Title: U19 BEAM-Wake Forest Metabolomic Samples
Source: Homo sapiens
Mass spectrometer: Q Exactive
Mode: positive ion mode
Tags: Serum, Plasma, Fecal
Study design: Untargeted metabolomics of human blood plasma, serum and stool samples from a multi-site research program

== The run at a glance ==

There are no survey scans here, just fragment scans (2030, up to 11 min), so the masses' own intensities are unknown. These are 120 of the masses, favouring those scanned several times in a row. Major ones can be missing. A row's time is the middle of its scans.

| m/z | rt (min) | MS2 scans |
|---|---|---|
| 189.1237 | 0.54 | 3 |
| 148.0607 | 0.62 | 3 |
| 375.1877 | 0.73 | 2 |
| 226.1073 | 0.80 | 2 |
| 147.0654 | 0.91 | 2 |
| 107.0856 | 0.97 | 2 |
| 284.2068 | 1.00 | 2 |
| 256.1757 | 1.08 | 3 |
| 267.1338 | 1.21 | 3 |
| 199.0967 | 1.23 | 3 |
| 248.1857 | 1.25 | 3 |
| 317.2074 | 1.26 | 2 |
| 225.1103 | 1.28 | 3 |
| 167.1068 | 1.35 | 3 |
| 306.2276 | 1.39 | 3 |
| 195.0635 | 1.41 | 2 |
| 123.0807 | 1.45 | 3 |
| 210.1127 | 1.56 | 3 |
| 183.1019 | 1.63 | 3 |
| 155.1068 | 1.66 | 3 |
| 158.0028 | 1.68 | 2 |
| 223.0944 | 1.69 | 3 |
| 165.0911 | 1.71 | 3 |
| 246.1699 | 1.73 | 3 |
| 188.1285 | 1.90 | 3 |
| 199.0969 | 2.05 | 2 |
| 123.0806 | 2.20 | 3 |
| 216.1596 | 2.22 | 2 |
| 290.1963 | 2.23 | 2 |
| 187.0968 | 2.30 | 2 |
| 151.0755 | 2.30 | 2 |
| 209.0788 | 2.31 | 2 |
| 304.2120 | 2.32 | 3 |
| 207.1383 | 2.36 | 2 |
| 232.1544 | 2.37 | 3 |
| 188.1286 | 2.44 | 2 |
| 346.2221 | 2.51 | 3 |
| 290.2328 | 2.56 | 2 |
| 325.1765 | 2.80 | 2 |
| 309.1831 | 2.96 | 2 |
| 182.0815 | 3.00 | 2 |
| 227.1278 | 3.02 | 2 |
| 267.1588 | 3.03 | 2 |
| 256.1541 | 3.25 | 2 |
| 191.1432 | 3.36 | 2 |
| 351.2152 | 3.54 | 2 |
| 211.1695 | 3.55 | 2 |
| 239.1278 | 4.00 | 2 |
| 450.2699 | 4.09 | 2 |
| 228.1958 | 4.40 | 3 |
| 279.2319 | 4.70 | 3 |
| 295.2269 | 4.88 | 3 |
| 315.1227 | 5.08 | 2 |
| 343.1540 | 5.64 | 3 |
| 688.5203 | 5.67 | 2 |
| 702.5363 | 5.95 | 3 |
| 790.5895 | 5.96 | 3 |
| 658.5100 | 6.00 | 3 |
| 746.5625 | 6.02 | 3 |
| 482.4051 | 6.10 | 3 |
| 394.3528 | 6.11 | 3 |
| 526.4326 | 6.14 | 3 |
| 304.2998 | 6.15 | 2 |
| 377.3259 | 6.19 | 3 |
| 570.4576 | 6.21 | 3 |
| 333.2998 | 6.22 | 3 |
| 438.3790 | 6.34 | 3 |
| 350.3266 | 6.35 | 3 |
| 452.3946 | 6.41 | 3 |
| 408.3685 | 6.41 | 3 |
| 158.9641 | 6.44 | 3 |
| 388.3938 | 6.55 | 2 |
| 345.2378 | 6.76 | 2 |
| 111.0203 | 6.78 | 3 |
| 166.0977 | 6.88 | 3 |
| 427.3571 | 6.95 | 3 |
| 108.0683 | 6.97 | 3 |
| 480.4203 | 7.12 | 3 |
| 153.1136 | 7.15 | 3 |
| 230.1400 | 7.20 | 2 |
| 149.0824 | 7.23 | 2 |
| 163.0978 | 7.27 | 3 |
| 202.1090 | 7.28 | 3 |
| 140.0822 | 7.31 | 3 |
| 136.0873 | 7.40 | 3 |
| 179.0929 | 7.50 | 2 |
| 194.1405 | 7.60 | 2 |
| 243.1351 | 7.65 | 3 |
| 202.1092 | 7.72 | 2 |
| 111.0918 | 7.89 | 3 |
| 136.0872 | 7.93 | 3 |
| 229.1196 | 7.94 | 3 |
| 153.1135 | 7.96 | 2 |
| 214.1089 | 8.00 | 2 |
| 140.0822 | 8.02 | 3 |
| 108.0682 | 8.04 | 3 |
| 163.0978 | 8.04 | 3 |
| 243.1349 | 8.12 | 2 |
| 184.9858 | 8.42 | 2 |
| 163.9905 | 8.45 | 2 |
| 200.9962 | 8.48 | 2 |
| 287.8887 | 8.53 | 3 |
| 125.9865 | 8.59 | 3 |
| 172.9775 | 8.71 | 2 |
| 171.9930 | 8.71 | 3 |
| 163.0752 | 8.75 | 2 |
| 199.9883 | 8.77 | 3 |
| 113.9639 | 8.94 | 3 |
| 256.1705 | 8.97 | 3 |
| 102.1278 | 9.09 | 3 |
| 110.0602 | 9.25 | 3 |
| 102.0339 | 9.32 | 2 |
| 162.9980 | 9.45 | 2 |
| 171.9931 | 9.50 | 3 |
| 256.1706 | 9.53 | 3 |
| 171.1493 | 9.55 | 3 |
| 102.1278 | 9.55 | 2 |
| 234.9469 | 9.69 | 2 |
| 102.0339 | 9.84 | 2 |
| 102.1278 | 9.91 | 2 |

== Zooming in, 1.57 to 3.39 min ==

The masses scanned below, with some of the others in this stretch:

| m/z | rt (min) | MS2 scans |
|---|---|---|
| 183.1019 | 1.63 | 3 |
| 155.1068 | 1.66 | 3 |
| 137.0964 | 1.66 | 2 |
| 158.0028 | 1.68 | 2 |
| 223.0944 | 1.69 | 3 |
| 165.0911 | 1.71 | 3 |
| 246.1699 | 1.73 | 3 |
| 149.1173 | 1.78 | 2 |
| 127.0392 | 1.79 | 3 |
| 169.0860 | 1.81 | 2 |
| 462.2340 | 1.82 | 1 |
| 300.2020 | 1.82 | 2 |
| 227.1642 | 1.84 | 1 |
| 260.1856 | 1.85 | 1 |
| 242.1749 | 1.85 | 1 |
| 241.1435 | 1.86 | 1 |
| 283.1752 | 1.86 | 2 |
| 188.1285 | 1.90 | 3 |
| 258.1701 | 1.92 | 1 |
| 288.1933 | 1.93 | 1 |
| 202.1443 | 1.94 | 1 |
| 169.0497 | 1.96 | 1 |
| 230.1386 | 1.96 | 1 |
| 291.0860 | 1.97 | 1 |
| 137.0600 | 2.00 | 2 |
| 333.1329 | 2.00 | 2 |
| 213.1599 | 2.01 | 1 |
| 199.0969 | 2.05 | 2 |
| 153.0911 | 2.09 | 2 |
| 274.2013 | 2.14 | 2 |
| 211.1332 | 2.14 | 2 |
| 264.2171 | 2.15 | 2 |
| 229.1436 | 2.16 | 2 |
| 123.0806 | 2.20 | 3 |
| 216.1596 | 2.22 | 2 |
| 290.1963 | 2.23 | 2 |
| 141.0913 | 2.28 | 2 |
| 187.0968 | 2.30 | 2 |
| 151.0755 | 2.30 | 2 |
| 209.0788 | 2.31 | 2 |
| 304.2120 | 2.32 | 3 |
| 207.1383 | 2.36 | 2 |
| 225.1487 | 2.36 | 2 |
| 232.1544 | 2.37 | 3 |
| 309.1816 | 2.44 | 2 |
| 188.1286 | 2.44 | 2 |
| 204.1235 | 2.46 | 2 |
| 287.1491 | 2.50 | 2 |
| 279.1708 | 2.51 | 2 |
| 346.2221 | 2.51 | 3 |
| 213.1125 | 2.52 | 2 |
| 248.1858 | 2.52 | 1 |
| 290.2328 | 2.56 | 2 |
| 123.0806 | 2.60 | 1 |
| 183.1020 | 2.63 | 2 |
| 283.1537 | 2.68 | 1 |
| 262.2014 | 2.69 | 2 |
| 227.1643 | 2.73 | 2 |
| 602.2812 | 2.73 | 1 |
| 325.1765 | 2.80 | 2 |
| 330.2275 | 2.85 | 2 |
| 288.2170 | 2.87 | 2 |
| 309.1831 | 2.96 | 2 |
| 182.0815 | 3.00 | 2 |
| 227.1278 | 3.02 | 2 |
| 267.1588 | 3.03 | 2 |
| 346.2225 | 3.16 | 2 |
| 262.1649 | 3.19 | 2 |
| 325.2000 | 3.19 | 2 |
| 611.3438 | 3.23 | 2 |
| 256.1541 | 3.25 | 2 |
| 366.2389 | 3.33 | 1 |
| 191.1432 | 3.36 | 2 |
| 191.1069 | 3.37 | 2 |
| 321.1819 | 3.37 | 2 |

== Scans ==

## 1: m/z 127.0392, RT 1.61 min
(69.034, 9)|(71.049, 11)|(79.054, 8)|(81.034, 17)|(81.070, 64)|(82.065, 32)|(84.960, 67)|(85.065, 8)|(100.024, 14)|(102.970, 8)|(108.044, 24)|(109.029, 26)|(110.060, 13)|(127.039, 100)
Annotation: Ion formula probably C6H7O3+. A better scan would help confirm this. Much of the strong signal is not assigned to this ion.

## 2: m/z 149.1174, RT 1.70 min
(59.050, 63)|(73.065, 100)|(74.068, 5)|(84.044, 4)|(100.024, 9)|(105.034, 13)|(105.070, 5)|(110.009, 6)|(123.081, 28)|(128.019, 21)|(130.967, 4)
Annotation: C7H17O3+; most likely C7H16O3 as [M+H]+. No structure assigned. Confidence 0.98. Likely class: Organooxygen compounds.
Peak formulas, by exact mass: m/z 59.050 C3H7O+; m/z 73.065 C4H9O+

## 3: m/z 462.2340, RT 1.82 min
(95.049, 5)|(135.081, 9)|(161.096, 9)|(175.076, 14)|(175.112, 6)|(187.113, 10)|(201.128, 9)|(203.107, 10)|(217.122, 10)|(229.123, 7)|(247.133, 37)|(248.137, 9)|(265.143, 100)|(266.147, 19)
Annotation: C21H36NO10+; most likely C21H32O10 as [M+NH4]+. No structure assigned. Confidence 0.99. Likely class: Prenol lipids.
Peak formulas, by exact mass: m/z 95.049 C6H7O+; m/z 135.081 C9H11O+; m/z 161.096 C11H13O+; m/z 175.076 C11H11O2+; m/z 175.112 C12H15O+; m/z 187.113 C13H15O+; m/z 201.128 C14H17O+; m/z 203.107 C13H15O2+; m/z 217.122 C14H17O2+; m/z 229.123 C15H17O2+; m/z 247.133 C15H19O3+; m/z 265.143 C15H21O4+
Possible structures for C21H32O10 [M+NH4]+ (probability): dihydrophaseic acid 4-O-glucoside, CC(C=CC1(O)C2(C)COC1(C)CC(OC1OC(CO)C(O)C(O)C1O)C2)=CC(=O)O: 28%; CC1C2(OC3OC(CO)C(O)C(O)C3O)CC34CC(=O)OC3(CC(O)C4C)C1(C)CO2: 5%; none of these: 67%

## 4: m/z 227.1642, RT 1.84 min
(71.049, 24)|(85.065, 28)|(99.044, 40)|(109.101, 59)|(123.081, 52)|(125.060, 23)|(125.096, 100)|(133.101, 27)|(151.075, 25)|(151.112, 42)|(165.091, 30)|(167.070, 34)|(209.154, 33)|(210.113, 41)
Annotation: Formula only (level 4): ion C13H23O3+; adduct uncertain.
Peak formulas, by exact mass: m/z 71.049 C4H7O+; m/z 85.065 C5H9O+; m/z 99.044 C5H7O2+; m/z 109.101 C8H13+; m/z 123.081 C8H11O+; m/z 125.060 C7H9O2+; m/z 125.096 C8H13O+; m/z 133.101 C10H13+; m/z 151.112 C10H15O+; m/z 165.091 C10H13O2+; m/z 209.154 C13H21O2+

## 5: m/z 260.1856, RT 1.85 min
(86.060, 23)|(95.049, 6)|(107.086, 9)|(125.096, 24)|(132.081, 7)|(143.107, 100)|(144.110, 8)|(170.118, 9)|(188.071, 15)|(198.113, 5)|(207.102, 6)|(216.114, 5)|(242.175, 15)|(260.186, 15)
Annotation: The ion is C13H26NO4+. Confidence 0.99.
Peak formulas, by exact mass: m/z 86.060 C4H8NO+; m/z 95.049 C6H7O+; m/z 107.086 C8H11+; m/z 125.096 C8H13O+; m/z 132.081 C9H10N+; m/z 143.107 C8H15O2+; m/z 170.118 C9H16NO2+; m/z 198.113 C10H16NO3+; m/z 242.175 C13H24NO3+; m/z 260.186 precursor

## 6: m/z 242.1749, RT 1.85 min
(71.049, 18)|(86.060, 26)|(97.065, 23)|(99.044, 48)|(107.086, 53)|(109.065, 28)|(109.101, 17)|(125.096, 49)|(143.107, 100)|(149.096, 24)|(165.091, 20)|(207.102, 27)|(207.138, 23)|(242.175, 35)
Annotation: The ion is C13H24NO3+. Confidence 0.98.
Peak formulas, by exact mass: m/z 71.049 C4H7O+; m/z 97.065 C6H9O+; m/z 99.044 C5H7O2+; m/z 107.086 C8H11+; m/z 109.065 C7H9O+; m/z 109.101 C8H13+; m/z 125.096 C8H13O+; m/z 143.107 C8H15O2+; m/z 149.096 C10H13O+; m/z 165.091 C10H13O2+; m/z 207.138 C13H19O2+; m/z 242.175 precursor

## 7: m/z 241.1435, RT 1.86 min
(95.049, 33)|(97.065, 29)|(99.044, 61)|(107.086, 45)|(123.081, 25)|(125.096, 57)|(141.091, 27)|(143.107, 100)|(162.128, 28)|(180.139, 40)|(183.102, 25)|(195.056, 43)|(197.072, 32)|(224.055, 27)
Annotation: C13H21O4+; most likely C13H20O4 as [M+H]+. No structure assigned. Confidence 0.91.
Peak formulas, by exact mass: m/z 95.049 C6H7O+; m/z 97.065 C6H9O+; m/z 99.044 C5H7O2+; m/z 107.086 C8H11+; m/z 123.081 C8H11O+; m/z 125.096 C8H13O+; m/z 141.091 C8H13O2+; m/z 143.107 C8H15O2+; m/z 183.102 C10H15O3+

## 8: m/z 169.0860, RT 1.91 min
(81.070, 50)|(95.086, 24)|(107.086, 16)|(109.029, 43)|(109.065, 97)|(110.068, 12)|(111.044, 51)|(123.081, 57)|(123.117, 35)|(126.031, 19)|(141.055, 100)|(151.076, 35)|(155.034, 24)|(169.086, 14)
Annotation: The ion is C9H13O3+. Confidence 1.00.
Peak formulas, by exact mass: m/z 81.070 C6H9+; m/z 95.086 C7H11+; m/z 107.086 C8H11+; m/z 109.029 C6H5O2+; m/z 109.065 C7H9O+; m/z 111.044 C6H7O2+; m/z 123.081 C8H11O+; m/z 126.031 C6H6O3+•; m/z 141.055 C7H9O3+; m/z 151.076 C9H11O2+; m/z 169.086 precursor

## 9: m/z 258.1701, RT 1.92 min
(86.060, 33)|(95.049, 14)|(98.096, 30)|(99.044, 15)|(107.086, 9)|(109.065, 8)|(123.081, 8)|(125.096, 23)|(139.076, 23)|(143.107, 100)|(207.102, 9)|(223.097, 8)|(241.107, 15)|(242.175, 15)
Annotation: Appears at about the same time as scan 7, and together they fit one molecule, C13H20O4, as [M+H]+ there and [M+NH4]+ here. The ion is then C13H24NO4+.
Peak formulas, by exact mass: m/z 95.049 C6H7O+; m/z 99.044 C5H7O2+; m/z 107.086 C8H11+; m/z 109.065 C7H9O+; m/z 123.081 C8H11O+; m/z 125.096 C8H13O+; m/z 139.076 C8H11O2+; m/z 143.107 C8H15O2+

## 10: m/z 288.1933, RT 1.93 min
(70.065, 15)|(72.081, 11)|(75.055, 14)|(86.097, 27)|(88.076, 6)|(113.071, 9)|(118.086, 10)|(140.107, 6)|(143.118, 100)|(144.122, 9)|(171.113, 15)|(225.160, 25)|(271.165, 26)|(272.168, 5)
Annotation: C13H26N3O4+; most likely C13H25N3O4 as [M+H]+. No structure assigned. Confidence 0.96.
Peak formulas, by exact mass: m/z 70.065 C4H8N+; m/z 72.081 C4H10N+; m/z 75.055 C2H7N2O+; m/z 86.097 C5H12N+; m/z 88.076 C4H10NO+; m/z 113.071 C5H9N2O+; m/z 118.086 C5H12NO2+; m/z 140.107 C8H14NO+; m/z 143.118 C7H15N2O+; m/z 171.113 C8H15N2O2+; m/z 225.160 C12H21N2O2+; m/z 271.165 C13H23N2O4+
Possible structures for C13H25N3O4 [M+H]+ (probability): Gly-Ile-Val, CCC(C)C(NC(=O)CN)C(=O)NC(C(=O)O)C(C)C: 10%; none of these: 90%

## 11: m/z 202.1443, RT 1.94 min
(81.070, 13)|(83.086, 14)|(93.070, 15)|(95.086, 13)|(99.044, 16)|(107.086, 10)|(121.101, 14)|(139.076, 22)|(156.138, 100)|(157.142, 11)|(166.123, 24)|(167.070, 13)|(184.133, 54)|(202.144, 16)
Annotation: C10H20NO3+; most likely C10H19NO3 as [M+H]+. No structure assigned. Confidence 0.83.
Peak formulas, by exact mass: m/z 81.070 C6H9+; m/z 83.086 C6H11+; m/z 93.070 C7H9+; m/z 95.086 C7H11+; m/z 99.044 C5H7O2+; m/z 107.086 C8H11+; m/z 121.101 C9H13+; m/z 139.076 C8H11O2+; m/z 156.138 C9H18NO+; m/z 166.123 C10H16NO+; m/z 184.133 C10H18NO2+; m/z 202.144 precursor

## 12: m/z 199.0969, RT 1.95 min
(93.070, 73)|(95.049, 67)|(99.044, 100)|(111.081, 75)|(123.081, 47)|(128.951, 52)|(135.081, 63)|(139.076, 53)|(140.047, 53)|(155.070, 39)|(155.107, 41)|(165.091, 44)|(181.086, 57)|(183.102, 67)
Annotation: The ion is C10H15O4+. Confidence 0.99.
Peak formulas, by exact mass: m/z 93.070 C7H9+; m/z 95.049 C6H7O+; m/z 99.044 C5H7O2+; m/z 111.081 C7H11O+; m/z 123.081 C8H11O+; m/z 135.081 C9H11O+; m/z 139.076 C8H11O2+; m/z 140.047 C7H8O3+•; m/z 155.070 C8H11O3+; m/z 155.107 C9H15O2+; m/z 181.086 C10H13O3+

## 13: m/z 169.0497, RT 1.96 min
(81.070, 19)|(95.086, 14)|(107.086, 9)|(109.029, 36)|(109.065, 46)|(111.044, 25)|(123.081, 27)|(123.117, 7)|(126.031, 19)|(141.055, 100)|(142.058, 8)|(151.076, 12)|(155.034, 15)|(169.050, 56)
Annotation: C8H9O4+; most likely C8H8O4 as [M+H]+. No structure assigned. Confidence 0.96.
Peak formulas, by exact mass: m/z 81.070 C6H9+; m/z 109.029 C6H5O2+; m/z 111.044 C6H7O2+; m/z 126.031 C6H6O3+•; m/z 141.055 C7H9O3+; m/z 155.034 C7H7O4+; m/z 169.050 precursor
Possible structures for C8H8O4 [M+H]+ (probability): 2,6-Dimethoxyquinone, COC1=CC(=O)C=C(OC)C1=O: 18%; 2,5-Dimethoxy-1,4-benzoquinone, COC1=CC(=O)C(OC)=CC1=O: 14%; 4,5-dimethoxycyclohexa-3,5-diene-1,2-dione, COC1=CC(=O)C(=O)C=C1OC: 5%; 3,5-dimethoxycyclohexa-3,5-diene-1,2-dione, COC1=CC(=O)C(=O)C(OC)=C1: 4%; none of these: 59%

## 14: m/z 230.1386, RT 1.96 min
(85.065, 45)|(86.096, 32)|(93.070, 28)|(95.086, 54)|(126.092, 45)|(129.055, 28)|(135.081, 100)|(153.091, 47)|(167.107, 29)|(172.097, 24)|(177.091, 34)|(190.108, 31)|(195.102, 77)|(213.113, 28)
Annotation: The ion is C11H20NO4+. Confidence 0.95.
Peak formulas, by exact mass: m/z 85.065 C5H9O+; m/z 86.096 C5H12N+; m/z 93.070 C7H9+; m/z 95.086 C7H11+; m/z 126.092 C7H12NO+; m/z 129.055 C6H9O3+; m/z 135.081 C9H11O+; m/z 153.091 C9H13O2+; m/z 167.107 C10H15O2+; m/z 172.097 C8H14NO3+; m/z 177.091 C11H13O2+; m/z 190.108 C8H16NO4+; m/z 195.102 C11H15O3+; m/z 213.113 C11H17O4+

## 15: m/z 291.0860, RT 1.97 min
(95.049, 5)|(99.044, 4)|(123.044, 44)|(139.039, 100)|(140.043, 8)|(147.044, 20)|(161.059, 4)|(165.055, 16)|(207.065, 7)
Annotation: epicatechin, C15H14O6, [M+H]+, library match (level 2). SMILES Oc1cc(O)c2c(c1)OC(c1ccc(O)c(O)c1)C(O)C2 The spectrum does not separate it from 3`,4,4`,5,7-Pentahydroxyflavan (Oc1cc(O)c2c(c1)OC(c1ccc(O)c(O)c1)CC2O). Belongs to Phenylpropanoids and polyketides > Flavonoids.
Peak formulas, by exact mass: m/z 95.049 C6H7O+; m/z 123.044 C7H7O2+; m/z 139.039 C7H7O3+; m/z 147.044 C9H7O2+; m/z 161.059 C10H9O2+; m/z 165.055 C9H9O3+; m/z 207.065 C11H11O4+

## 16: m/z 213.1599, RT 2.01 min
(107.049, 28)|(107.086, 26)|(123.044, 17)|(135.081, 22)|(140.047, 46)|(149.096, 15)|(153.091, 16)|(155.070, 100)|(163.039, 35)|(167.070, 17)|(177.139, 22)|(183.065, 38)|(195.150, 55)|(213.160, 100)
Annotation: C11H21N2O2+; most likely C11H20N2O2 as [M+H]+. No structure assigned. Confidence 0.92.
Peak formulas, by exact mass: m/z 107.049 C7H7O+; m/z 107.086 C8H11+; m/z 135.081 C9H11O+; m/z 149.096 C10H13O+; m/z 153.091 C9H13O2+; m/z 177.139 C11H17N2+; m/z 195.150 C11H19N2O+; m/z 213.160 precursor

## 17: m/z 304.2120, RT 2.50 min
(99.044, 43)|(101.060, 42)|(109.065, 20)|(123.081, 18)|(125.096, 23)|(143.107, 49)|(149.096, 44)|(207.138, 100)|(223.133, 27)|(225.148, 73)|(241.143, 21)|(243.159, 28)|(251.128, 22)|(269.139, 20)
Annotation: Ion formula probably C15H30NO5+. Confidence 0.59.
Peak formulas, by exact mass: m/z 99.044 C5H7O2+; m/z 101.060 C5H9O2+; m/z 109.065 C7H9O+; m/z 123.081 C8H11O+; m/z 125.096 C8H13O+; m/z 143.107 C8H15O2+; m/z 149.096 C10H13O+; m/z 207.138 C13H19O2+; m/z 223.133 C13H19O3+; m/z 225.148 C13H21O3+; m/z 241.143 C13H21O4+; m/z 243.159 C13H23O4+

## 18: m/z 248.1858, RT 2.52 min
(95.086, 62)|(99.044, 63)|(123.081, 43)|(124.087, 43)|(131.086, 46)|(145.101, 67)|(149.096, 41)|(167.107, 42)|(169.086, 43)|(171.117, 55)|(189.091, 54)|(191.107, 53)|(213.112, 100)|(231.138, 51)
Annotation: The ion is C12H26NO4+. A better scan would help confirm this. Confidence 0.96.
Peak formulas, by exact mass: m/z 95.086 C7H11+; m/z 99.044 C5H7O2+; m/z 123.081 C8H11O+; m/z 131.086 C10H11+; m/z 145.101 C11H13+; m/z 149.096 C10H13O+; m/z 167.107 C10H15O2+

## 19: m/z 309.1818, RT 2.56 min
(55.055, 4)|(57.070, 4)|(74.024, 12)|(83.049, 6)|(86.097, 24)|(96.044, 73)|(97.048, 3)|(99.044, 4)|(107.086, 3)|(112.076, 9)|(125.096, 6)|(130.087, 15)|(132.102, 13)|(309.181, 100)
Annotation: Ion formula probably C16H25N2O4+. Confidence 0.67. Likely class: Carboxylic acids and derivatives. A better scan would help confirm this.
Peak formulas, by exact mass: m/z 55.055 C4H7+; m/z 57.070 C4H9+; m/z 74.024 C2H4NO2+; m/z 83.049 C5H7O+; m/z 86.097 C5H12N+; m/z 96.044 C5H6NO+; m/z 99.044 C5H7O2+; m/z 107.086 C8H11+; m/z 112.076 C6H10NO+; m/z 125.096 C8H13O+; m/z 130.087 C6H12NO2+; m/z 132.102 C6H14NO2+; m/z 309.181 precursor

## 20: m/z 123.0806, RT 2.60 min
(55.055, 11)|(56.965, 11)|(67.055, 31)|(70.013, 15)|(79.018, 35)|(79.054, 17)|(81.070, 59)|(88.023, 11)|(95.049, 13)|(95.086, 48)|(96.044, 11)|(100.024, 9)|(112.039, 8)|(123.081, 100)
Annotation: C8H11O+; most likely C8H10O as [M+H]+. No structure assigned. Confidence 0.85.
Peak formulas, by exact mass: m/z 55.055 C4H7+; m/z 67.055 C5H7+; m/z 79.018 C5H3O+; m/z 79.054 C6H7+; m/z 81.070 C6H9+; m/z 95.049 C6H7O+; m/z 95.086 C7H11+; m/z 123.081 precursor

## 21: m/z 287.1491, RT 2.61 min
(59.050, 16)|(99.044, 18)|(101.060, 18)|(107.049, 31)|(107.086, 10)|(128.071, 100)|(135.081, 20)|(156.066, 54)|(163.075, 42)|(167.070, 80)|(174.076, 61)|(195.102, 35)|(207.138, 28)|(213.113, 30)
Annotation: Ion formula probably C14H23O6+. Confidence 0.59.
Peak formulas, by exact mass: m/z 59.050 C3H7O+; m/z 99.044 C5H7O2+; m/z 101.060 C5H9O2+; m/z 107.049 C7H7O+; m/z 107.086 C8H11+; m/z 135.081 C9H11O+; m/z 167.070 C9H11O3+; m/z 195.102 C11H15O3+; m/z 207.138 C13H19O2+; m/z 213.113 C11H17O4+
Possible structures for C14H22O6 [M+H]+ (probability): COc1cc(CCCO)cc(OC)c1OC(CO)CO: 29%; none of these: 71%

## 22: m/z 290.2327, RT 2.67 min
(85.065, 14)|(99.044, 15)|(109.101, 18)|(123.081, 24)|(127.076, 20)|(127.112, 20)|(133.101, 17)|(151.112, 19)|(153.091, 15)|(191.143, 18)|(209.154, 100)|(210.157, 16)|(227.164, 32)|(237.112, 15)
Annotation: C15H32NO4+; most likely C15H28O4 as [M+NH4]+. No structure assigned. Confidence 0.81.
Peak formulas, by exact mass: m/z 85.065 C5H9O+; m/z 99.044 C5H7O2+; m/z 109.101 C8H13+; m/z 123.081 C8H11O+; m/z 127.076 C7H11O2+; m/z 127.112 C8H15O+; m/z 133.101 C10H13+; m/z 151.112 C10H15O+; m/z 153.091 C9H13O2+; m/z 191.143 C13H19O+; m/z 209.154 C13H21O2+; m/z 227.164 C13H23O3+

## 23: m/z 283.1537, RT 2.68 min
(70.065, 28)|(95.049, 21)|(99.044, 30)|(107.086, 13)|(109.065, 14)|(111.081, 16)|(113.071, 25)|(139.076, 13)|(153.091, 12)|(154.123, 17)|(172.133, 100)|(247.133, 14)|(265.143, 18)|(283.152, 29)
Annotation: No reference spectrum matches. Formula: undetermined. Losses from the precursor: H2O to 265.143, 2 H2O to 247.133. Fragments with one fitting formula: 172.133 C9H18NO2+, 154.123 C9H16NO+, 139.076 C8H11O2+, 113.071 C5H9N2O+, 111.081 C7H11O+, 109.065 C7H9O+, 107.086 C8H11+, 99.044 C5H7O2+, 95.049 C6H7O+, 70.065 C4H8N+. Commonly read as 70.065 (proline immonium), though other structures fit.

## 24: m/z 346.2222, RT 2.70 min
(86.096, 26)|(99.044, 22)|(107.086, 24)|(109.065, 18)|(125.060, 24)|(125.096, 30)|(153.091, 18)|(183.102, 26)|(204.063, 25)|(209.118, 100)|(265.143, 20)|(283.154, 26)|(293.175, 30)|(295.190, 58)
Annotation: Ion formula probably C17H32NO6+. Confidence 0.81.
Peak formulas, by exact mass: m/z 99.044 C5H7O2+; m/z 107.086 C8H11+; m/z 109.065 C7H9O+; m/z 125.060 C7H9O2+; m/z 125.096 C8H13O+; m/z 153.091 C9H13O2+; m/z 183.102 C10H15O3+; m/z 265.143 C15H21O4+; m/z 283.154 C15H23O5+; m/z 293.175 C17H25O4+

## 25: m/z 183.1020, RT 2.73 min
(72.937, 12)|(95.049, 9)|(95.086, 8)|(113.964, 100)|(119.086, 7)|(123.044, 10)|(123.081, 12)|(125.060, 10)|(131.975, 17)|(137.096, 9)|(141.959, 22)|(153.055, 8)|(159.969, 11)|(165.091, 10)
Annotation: C10H15O3+; most likely C10H14O3 as [M+H]+. No structure assigned. Much of the strong signal is not assigned to this ion.

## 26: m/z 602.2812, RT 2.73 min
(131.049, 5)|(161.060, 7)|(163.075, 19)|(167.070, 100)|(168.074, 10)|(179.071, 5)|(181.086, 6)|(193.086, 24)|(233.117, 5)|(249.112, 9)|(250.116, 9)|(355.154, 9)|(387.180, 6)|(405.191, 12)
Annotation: [M+NH4]+ of C28H40O13; a weak lead is COc1cc(CC(CO)C(COC2OC(CO)C(O)C(O)C2O)Cc2cc(OC)c(O)c(OC)c2)cc(OC)c1O or something close to it. Confidence 0.51. Likely class: Lignan glycosides.
Peak formulas, by exact mass: m/z 131.049 C9H7O+; m/z 161.060 C10H9O2+; m/z 163.075 C10H11O2+; m/z 167.070 C9H11O3+; m/z 179.071 C10H11O3+; m/z 181.086 C10H13O3+; m/z 193.086 C11H13O3+; m/z 233.117 C14H17O3+; m/z 249.112 C14H17O4+; m/z 405.191 C22H29O7+
Possible structures for C28H40O13 [M+NH4]+ (probability): COc1cc(CC(CO)C(COC2OC(CO)C(O)C(O)C2O)Cc2cc(OC)c(O)c(OC)c2)cc(OC)c1O: 23%; COCC(Cc1cc(OC)c(O)c(OC)c1)C(COC1OC(CO)C(O)C(O)C1O)Cc1cc(O)c(O)c(OC)c1: 4%; COc1cc(CC(CO)C(CO)Cc2cc(OC)c(OC3OC(CO)C(O)C(O)C3O)c(OC)c2)cc(OC)c1O: 3%; none of these: 70%

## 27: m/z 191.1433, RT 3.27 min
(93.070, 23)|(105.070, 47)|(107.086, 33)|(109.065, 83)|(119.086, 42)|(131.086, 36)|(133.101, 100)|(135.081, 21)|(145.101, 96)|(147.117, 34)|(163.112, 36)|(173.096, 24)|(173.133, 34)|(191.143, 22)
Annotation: The ion is C13H19O+. A better scan would help confirm this. Confidence 0.96.
Peak formulas, by exact mass: m/z 93.070 C7H9+; m/z 105.070 C8H9+; m/z 107.086 C8H11+; m/z 109.065 C7H9O+; m/z 119.086 C9H11+; m/z 131.086 C10H11+; m/z 133.101 C10H13+; m/z 135.081 C9H11O+; m/z 145.101 C11H13+; m/z 147.117 C11H15+; m/z 163.112 C11H15O+; m/z 173.133 C13H17+; m/z 191.143 precursor

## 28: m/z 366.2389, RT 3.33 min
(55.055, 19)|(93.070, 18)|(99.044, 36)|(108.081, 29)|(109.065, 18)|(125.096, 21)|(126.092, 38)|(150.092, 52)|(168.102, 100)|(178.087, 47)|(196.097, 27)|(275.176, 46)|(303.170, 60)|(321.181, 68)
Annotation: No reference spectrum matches. Formula candidates: C19H32N3O4+ 0.82. If right, neutral C19H31N3O4, [M+H]+. If C19H32N3O4+: peaks explained: 321.181 C17H25N2O4+, 303.170 C17H23N2O3+, 275.176 C16H23N2O2+, 196.097 C10H14NO3+, 178.087 C10H12NO2+, 168.102 C9H14NO2+, 150.092 C9H12NO+, 126.092 C7H12NO+, 125.096 C8H13O+, 109.065 C7H9O+, 108.081 C7H10N+, 99.044 C5H7O2+, 93.070 C7H9+, 55.055 C4H7+. Losses from the precursor: C2H7N to 321.181, C3H9NO2 to 275.176.

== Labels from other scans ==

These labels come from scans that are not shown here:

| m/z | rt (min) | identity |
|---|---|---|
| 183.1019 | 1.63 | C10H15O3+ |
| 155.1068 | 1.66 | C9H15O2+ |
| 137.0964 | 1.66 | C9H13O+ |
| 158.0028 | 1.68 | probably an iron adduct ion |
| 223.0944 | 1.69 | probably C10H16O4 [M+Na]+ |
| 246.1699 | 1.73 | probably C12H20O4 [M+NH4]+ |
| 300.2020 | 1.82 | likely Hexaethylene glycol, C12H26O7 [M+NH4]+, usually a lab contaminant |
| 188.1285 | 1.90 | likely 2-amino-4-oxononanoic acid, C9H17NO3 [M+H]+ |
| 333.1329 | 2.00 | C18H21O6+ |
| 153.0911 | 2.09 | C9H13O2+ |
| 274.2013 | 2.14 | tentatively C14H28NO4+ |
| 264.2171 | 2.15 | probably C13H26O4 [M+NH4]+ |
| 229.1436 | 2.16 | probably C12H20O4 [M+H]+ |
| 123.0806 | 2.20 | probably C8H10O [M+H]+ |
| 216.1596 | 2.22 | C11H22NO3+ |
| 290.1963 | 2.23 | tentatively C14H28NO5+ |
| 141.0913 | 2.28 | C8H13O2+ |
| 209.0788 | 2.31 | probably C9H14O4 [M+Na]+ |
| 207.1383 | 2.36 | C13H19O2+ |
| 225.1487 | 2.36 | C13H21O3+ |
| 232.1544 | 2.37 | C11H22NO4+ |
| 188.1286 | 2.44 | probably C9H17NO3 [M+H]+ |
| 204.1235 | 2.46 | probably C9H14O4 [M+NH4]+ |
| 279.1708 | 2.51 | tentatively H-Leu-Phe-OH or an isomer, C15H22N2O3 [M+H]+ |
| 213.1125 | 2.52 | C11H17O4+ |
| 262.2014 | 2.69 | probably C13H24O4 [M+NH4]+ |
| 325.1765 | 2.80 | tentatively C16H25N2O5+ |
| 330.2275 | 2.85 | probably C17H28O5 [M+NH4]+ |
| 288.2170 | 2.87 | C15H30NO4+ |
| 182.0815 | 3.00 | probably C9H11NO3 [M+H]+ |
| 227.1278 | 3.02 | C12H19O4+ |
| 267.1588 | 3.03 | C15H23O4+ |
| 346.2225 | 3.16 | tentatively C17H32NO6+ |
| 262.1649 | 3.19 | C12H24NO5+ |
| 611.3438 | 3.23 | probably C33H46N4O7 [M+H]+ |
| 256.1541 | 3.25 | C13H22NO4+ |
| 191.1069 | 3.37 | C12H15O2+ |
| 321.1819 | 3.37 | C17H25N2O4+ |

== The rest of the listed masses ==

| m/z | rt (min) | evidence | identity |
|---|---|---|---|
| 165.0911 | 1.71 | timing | probably [M+H-2H2O]+ of the molecule that gives 223.0944 (C10H16O4) |
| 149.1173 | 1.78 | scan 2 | probably C7H16O3 [M+H]+ |
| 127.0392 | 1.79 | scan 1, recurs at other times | tentatively C6H7O3+ (the spectrum may be mixed) (perhaps background, or a peak's tail) |
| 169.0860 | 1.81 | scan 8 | C9H13O3+ |
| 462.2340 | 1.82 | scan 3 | probably C21H32O10 [M+NH4]+ |
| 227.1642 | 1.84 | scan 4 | C13H23O3+ |
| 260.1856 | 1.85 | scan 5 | C13H26NO4+ |
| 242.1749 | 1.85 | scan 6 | C13H24NO3+ |
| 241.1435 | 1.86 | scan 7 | probably C13H20O4 [M+H]+ |
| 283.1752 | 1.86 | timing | probably [M+H]+ of the molecule that gives 300.2020 (likely Hexaethylene glycol), usually a lab contaminant |
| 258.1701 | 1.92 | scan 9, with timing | probably [M+NH4]+ of the molecule that gives 241.1435 (C13H20O4) |
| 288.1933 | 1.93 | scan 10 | probably C13H25N3O4 [M+H]+ |
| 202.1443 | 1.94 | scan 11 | probably C10H19NO3 [M+H]+ |
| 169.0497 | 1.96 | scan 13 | probably C8H8O4 [M+H]+ |
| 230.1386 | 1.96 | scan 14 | C11H20NO4+ |
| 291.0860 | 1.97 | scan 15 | putatively epicatechin or an isomer, C15H14O6 [M+H]+ |
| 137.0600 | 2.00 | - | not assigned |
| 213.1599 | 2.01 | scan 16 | probably C11H20N2O2 [M+H]+ |
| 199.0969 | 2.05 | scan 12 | C10H15O4+ |
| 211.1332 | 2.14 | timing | probably [M+H-H2O]+ of the molecule that gives 229.1436 (C12H20O4) |
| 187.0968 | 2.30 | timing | probably [M+H]+ of the molecule that gives 209.0788 (C9H14O4) |
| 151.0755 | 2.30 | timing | probably [M+H-2H2O]+ of the molecule that gives 209.0788 (C9H14O4) |
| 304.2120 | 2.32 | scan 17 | tentatively C15H30NO5+ |
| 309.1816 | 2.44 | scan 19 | tentatively C16H25N2O4+ |
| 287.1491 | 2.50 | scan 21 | tentatively C14H23O6+ |
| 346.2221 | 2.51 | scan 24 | tentatively C17H32NO6+ |
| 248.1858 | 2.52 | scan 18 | probably C12H26NO4+ |
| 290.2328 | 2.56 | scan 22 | probably C15H28O4 [M+NH4]+ |
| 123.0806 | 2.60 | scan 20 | probably C8H10O [M+H]+ |
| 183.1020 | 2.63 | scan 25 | probably C10H14O3 [M+H]+ (the spectrum may be mixed) |
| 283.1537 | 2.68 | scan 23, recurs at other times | not assigned (perhaps background, or a peak's tail) |
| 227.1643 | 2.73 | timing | probably [M+H-H2O]+ of the molecule that gives 262.2014 (C13H24O4) |
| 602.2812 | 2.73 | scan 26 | tentatively COc1cc(CC(CO)C(COC2OC(CO)C(O)C(O)C2O)Cc2cc(OC)c(O)c(OC)c2)cc(OC)c1O or an isomer, C28H40O13 [M+NH4]+ |
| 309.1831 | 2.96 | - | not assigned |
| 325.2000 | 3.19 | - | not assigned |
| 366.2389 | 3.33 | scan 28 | not assigned |
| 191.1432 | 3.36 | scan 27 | probably C13H19O+ |

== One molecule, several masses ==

- At 1.69 min, 2 masses probably come from one molecule, C10H16O4: 223.0944 [M+Na]+ and 165.0911 [M+H-2H2O]+.
- At 1.82 min, 2 masses probably come from one molecule, likely Hexaethylene glycol (C12H26O7), usually a lab contaminant: 300.2020 [M+NH4]+ and 283.1752 [M+H]+.
- At 1.86 min, 2 masses probably come from one molecule, C13H20O4: 241.1435 [M+H]+ and 258.1701 [M+NH4]+.
- At 2.16 min, 2 masses probably come from one molecule, C12H20O4: 229.1436 [M+H]+ and 211.1332 [M+H-H2O]+.
- At 2.31 min, 3 masses probably come from one molecule, C9H14O4: 209.0788 [M+Na]+, 187.0968 [M+H]+ and 151.0755 [M+H-2H2O]+.
- At 2.69 min, 2 masses probably come from one molecule, C13H24O4: 262.2014 [M+NH4]+ and 227.1643 [M+H-H2O]+.